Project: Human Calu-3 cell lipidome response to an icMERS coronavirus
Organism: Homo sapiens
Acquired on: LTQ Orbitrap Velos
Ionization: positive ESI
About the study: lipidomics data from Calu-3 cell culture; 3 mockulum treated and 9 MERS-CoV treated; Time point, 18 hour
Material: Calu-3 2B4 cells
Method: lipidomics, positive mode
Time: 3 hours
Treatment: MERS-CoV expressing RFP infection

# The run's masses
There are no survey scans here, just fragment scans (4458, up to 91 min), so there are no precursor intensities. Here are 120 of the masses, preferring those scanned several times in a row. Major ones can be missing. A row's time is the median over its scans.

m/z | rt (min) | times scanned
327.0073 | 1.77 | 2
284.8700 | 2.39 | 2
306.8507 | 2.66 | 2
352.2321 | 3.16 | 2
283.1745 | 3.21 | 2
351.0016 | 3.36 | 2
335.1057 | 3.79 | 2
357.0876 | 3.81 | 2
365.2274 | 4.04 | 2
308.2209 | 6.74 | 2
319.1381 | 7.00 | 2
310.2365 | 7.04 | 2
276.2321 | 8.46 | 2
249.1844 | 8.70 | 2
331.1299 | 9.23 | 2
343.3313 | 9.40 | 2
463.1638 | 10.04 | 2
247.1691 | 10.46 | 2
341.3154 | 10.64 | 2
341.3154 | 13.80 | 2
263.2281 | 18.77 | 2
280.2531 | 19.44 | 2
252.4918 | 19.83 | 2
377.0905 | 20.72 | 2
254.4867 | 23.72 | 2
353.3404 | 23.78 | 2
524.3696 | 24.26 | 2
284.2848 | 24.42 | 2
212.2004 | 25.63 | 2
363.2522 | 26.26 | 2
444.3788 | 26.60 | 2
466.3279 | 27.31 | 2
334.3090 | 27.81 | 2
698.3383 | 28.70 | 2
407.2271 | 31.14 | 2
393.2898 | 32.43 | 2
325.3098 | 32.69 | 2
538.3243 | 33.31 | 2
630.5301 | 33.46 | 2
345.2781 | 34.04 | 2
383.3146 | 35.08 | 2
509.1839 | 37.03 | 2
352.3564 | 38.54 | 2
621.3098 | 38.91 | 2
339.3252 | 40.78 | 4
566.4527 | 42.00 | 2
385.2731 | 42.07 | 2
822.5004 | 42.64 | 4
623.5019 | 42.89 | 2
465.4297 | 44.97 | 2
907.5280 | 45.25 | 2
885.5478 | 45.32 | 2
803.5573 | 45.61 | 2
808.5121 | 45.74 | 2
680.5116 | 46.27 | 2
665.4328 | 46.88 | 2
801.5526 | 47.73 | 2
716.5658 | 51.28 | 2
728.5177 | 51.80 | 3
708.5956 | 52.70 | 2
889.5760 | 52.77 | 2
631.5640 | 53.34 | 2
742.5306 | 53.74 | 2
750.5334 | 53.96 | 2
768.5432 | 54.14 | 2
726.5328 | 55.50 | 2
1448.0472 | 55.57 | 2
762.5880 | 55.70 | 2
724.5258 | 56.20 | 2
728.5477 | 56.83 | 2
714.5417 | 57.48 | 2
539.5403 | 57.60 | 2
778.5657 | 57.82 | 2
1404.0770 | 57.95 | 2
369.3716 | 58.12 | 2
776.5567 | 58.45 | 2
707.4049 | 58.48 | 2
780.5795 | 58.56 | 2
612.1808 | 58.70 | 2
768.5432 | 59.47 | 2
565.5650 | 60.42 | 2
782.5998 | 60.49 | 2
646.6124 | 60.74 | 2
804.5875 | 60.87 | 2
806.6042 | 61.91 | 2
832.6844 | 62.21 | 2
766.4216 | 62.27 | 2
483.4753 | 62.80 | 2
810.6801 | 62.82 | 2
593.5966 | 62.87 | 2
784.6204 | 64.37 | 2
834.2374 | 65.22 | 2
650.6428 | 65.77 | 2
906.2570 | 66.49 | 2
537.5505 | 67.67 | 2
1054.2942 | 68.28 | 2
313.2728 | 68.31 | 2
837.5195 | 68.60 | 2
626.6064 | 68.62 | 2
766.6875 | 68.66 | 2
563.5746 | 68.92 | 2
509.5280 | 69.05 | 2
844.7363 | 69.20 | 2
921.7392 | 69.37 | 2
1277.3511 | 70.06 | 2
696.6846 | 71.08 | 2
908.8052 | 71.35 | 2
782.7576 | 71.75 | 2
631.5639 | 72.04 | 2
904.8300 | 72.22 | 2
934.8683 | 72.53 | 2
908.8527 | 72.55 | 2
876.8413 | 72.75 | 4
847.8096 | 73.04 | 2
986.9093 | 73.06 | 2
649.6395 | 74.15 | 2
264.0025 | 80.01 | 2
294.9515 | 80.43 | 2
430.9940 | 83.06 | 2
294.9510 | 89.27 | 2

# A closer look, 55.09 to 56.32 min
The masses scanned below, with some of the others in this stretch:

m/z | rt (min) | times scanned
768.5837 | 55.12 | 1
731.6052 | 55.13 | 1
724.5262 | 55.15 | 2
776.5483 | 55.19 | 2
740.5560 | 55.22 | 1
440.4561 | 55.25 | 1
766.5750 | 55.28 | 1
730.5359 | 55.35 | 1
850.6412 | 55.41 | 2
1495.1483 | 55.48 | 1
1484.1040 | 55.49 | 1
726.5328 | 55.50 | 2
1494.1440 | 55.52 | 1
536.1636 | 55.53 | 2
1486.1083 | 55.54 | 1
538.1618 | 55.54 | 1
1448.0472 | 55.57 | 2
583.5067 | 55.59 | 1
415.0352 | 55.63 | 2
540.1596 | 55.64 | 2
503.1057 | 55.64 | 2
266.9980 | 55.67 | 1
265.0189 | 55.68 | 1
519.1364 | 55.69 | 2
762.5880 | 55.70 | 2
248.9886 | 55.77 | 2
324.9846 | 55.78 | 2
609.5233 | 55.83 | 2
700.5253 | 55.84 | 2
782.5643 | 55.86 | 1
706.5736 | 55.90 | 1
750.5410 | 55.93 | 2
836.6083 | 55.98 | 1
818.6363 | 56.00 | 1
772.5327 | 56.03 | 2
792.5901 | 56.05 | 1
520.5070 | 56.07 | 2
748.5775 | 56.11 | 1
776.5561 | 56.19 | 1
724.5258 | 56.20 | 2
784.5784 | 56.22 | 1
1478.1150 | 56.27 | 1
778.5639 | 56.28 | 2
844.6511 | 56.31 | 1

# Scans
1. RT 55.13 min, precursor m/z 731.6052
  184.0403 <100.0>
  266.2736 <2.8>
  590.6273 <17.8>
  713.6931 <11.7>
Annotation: Best ion formula, uncertain: C41H84N2O6P+. A better scan would help confirm this. (p = 0.84)

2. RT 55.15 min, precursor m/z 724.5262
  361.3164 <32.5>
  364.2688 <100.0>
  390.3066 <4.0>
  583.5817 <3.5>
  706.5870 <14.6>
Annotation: Best ion formula, uncertain: C41H75NO7P+. A better scan would help confirm this.

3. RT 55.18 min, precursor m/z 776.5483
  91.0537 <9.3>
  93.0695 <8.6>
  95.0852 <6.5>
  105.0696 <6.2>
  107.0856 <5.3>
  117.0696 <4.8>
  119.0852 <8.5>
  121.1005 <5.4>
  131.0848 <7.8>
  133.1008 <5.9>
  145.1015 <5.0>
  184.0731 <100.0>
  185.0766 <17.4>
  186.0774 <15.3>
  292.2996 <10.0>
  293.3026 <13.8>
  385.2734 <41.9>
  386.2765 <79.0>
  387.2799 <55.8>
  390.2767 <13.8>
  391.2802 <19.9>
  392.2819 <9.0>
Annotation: Best ion formula, uncertain: C45H77NO7P+. The selected precursor is its M+2 isotope peak. (p = 0.63)

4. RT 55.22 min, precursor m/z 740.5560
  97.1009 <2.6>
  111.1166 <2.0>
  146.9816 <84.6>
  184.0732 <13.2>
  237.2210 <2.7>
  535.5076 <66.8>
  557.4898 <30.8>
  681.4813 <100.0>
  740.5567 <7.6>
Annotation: Tentatively the lipid PC O-32:1 (C40H80NO7P, [M+Na]+). (p = 0.55).
Peak assignments:
146.9816 = C2H5NaO4P+
681.4813 = C37H71NaO7P+ (loss of C3H9N)
740.5567 = precursor

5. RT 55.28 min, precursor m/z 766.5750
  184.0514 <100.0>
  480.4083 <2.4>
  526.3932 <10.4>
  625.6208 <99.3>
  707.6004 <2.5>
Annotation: Best ion formula, uncertain: C44H81NO7P+. A better scan would help confirm this.

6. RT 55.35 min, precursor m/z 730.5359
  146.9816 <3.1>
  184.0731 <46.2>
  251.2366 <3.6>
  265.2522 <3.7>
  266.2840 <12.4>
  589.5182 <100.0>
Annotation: Composition C40H77NO8P+; not identified further. (p = 0.99). Likely class: Glycerophospholipids.
Peak assignments:
184.0731 = C5H15NO4P+
266.2840 = C18H36N+
589.5182 = C38H69O4+

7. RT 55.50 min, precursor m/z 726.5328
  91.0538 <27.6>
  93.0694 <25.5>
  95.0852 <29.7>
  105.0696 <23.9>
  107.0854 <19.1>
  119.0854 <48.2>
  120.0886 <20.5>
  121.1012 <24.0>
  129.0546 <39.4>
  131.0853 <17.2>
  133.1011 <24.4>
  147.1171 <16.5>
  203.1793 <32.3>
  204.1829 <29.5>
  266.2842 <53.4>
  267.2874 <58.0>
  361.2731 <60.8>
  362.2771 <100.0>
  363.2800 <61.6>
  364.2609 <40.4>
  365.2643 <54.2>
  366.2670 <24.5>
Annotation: Best ion formula, uncertain: C41H75NO7P+. The selected precursor is its M+2 isotope peak. (p = 0.52)

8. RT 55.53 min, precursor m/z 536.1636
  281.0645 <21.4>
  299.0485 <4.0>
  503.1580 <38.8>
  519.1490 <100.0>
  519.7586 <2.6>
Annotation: Reads as siloxane background ion. A better scan would help confirm this. (p = 0.93)

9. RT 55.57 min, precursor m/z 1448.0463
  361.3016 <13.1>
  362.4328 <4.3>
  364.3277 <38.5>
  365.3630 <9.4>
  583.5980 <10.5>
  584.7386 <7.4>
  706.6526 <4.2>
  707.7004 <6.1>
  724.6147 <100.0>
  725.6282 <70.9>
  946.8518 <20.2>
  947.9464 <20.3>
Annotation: Best ion formula, uncertain: C82H149N2O14P2+. This ion alone may not settle the call. Some main peaks are unassigned, so the spectrum may be mixed.

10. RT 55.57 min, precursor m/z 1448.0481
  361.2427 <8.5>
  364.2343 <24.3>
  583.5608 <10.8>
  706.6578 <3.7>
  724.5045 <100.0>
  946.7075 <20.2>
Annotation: Best ion formula, uncertain: C82H149N2O14P2+. This ion alone may not settle the call. Some main peaks are unassigned, so the spectrum may be mixed.

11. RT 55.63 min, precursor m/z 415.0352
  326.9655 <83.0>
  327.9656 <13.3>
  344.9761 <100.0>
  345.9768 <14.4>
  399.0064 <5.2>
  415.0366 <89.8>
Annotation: Reads as inorganic or metal-containing ion. (p = 0.80)

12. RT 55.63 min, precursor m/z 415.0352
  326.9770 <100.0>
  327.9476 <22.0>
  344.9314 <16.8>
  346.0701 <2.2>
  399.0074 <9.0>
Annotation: Reads as inorganic or metal-containing ion. (p = 0.65)

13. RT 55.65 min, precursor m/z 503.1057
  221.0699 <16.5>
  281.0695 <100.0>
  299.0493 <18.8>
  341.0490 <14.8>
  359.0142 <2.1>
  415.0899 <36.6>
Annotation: Reads as siloxane background ion. A better scan would help confirm this. (p = 0.93)

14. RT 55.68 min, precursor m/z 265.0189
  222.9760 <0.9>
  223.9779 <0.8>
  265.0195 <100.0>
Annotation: Reads as inorganic or metal-containing ion. A better scan would help confirm this. (p = 0.78)

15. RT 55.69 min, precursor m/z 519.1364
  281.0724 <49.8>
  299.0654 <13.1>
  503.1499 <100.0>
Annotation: Reads as siloxane background ion. A better scan would help confirm this. (p = 0.93)

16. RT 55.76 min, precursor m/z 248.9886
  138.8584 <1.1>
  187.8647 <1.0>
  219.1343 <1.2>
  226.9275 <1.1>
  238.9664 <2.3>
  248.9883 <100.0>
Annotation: Reads as inorganic or metal-containing ion. (p = 0.65)

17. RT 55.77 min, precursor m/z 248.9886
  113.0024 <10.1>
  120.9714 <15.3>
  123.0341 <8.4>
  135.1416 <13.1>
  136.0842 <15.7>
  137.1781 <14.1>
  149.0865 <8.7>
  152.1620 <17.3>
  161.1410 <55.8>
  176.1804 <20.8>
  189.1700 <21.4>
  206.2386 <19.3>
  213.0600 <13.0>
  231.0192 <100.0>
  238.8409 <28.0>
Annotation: Reads as inorganic or metal-containing ion. A better scan would help confirm this. (p = 0.50)

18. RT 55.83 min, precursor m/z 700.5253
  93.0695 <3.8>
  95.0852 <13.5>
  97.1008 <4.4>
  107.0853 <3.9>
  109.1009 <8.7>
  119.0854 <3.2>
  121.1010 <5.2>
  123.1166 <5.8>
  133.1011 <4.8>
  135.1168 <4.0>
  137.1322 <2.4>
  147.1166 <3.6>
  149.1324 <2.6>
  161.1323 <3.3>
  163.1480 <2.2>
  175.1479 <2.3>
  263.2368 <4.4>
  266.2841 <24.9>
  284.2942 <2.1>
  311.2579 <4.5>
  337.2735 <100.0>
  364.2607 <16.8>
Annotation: PE O-34:3, C39H74NO7P, [M+H]+ (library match). Sum composition; the individual chains are not resolved.
Peak assignments:
93.0695 = C7H9+
95.0852 = C7H11+
97.1008 = C7H13+
107.0853 = C8H11+
109.1009 = C8H13+
119.0854 = C9H11+
121.1010 = C9H13+
123.1166 = C9H15+
133.1011 = C10H13+
135.1168 = C10H15+
137.1322 = C10H17+
147.1166 = C11H15+
149.1324 = C11H17+
161.1323 = C12H17+
163.1480 = C12H19+
175.1479 = C13H19+
263.2368 = C18H31O+
266.2841 = C18H36N+
284.2942 = C18H38NO+
337.2735 = C21H37O3+
364.2607 = C18H39NO4P+

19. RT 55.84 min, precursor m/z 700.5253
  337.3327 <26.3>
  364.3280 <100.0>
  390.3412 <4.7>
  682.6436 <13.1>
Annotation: Composition C39H75NO7P+; not identified further. A better scan would help confirm this.

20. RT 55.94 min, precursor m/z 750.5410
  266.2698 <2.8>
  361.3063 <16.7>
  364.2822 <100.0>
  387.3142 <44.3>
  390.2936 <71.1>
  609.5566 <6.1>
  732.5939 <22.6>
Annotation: Composition C43H77NO7P+; not identified further. A better scan would help confirm this.

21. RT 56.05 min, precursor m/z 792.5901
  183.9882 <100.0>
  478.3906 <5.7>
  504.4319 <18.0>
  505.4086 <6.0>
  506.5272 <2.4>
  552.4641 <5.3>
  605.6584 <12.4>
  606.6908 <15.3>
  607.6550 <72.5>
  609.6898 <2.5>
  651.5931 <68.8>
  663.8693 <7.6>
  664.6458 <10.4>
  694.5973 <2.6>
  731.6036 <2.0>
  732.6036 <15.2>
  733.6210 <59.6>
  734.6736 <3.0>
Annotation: Best ion formula, uncertain: C46H83NO7P+. A better scan would help confirm this.

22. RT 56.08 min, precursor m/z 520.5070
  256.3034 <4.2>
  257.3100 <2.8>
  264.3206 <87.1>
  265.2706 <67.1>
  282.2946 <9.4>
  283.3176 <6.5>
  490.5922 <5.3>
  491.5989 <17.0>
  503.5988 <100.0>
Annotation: Composition C34H66NO2+; not identified further. A better scan would help confirm this. Some main peaks are unassigned, so the spectrum may be mixed.

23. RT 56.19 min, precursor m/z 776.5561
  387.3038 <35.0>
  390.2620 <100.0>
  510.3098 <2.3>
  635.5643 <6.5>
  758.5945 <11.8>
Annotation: Best ion formula, uncertain: C45H79NO7P+. A better scan would help confirm this. (p = 0.84).
Peak assignments:
387.3038 = C29H39+
390.2620 = C23H36NO4+

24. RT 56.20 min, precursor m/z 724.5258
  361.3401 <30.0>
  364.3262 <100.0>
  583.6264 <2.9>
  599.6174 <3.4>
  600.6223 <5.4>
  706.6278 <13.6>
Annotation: Composition C41H75NO7P+; not identified further. A better scan would help confirm this. (p = 0.98)

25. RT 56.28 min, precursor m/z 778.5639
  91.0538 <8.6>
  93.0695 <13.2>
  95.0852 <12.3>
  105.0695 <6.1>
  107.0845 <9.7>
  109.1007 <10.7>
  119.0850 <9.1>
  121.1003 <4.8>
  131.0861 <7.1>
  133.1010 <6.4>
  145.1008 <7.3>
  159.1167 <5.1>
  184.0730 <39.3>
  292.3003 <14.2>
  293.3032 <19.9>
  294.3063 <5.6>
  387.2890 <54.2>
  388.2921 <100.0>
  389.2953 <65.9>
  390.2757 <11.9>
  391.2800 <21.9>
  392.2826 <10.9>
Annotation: Best ion formula, uncertain: C45H79NO7P+. The selected precursor is its M+2 isotope peak. (p = 0.66)

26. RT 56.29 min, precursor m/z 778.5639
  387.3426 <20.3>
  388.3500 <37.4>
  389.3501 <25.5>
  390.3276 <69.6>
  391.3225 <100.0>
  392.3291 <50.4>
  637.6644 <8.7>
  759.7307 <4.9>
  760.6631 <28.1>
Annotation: Tentatively the lipid PE 40:5 (C45H80NO8P, [M+H-H2O]+). The selected precursor is its M+2 isotope peak. (p = 0.52)

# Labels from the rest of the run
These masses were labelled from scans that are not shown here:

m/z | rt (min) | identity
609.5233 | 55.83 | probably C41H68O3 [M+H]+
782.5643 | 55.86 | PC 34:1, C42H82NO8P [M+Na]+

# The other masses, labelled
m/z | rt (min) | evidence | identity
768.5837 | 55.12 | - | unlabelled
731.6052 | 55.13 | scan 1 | tentatively C41H84N2O6P+
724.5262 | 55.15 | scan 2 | tentatively C41H75NO7P+
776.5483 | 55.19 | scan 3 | perhaps an isotope peak of C45H77NO7P+
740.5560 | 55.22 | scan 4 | tentatively PC O-32:1, C40H80NO7P [M+Na]+
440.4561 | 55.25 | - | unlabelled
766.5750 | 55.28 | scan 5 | tentatively C44H81NO7P+
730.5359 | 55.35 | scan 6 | C40H77NO8P+
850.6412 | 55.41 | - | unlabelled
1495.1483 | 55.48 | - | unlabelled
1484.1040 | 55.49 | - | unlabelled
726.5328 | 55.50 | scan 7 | perhaps an isotope peak of C41H75NO7P+
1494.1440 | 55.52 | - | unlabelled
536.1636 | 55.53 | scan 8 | probably a siloxane background ion
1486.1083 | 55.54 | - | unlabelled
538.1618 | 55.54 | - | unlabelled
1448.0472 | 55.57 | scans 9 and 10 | tentatively C82H149N2O14P2+ (the spectrum may be mixed)
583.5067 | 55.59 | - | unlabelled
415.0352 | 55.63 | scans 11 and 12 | probably an inorganic or metal-containing ion
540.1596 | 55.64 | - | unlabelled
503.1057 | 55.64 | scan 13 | probably a siloxane background ion
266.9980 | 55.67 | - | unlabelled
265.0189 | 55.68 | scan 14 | probably an inorganic or metal-containing ion
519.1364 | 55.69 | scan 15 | probably a siloxane background ion
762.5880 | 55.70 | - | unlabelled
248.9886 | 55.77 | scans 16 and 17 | probably an inorganic or metal-containing ion
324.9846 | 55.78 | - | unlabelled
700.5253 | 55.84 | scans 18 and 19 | putatively PE O-34:3, C39H74NO7P [M+H]+
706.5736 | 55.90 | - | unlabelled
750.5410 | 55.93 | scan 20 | probably C43H77NO7P+
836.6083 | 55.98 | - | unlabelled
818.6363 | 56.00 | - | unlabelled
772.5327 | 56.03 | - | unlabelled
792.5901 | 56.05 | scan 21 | tentatively C46H83NO7P+
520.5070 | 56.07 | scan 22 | probably C34H66NO2+ (the spectrum may be mixed)
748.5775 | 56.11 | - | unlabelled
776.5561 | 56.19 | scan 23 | tentatively C45H79NO7P+
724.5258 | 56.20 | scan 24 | probably C41H75NO7P+
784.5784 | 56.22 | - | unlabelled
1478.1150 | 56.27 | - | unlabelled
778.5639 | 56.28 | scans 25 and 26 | perhaps an isotope peak of C45H79NO7P+
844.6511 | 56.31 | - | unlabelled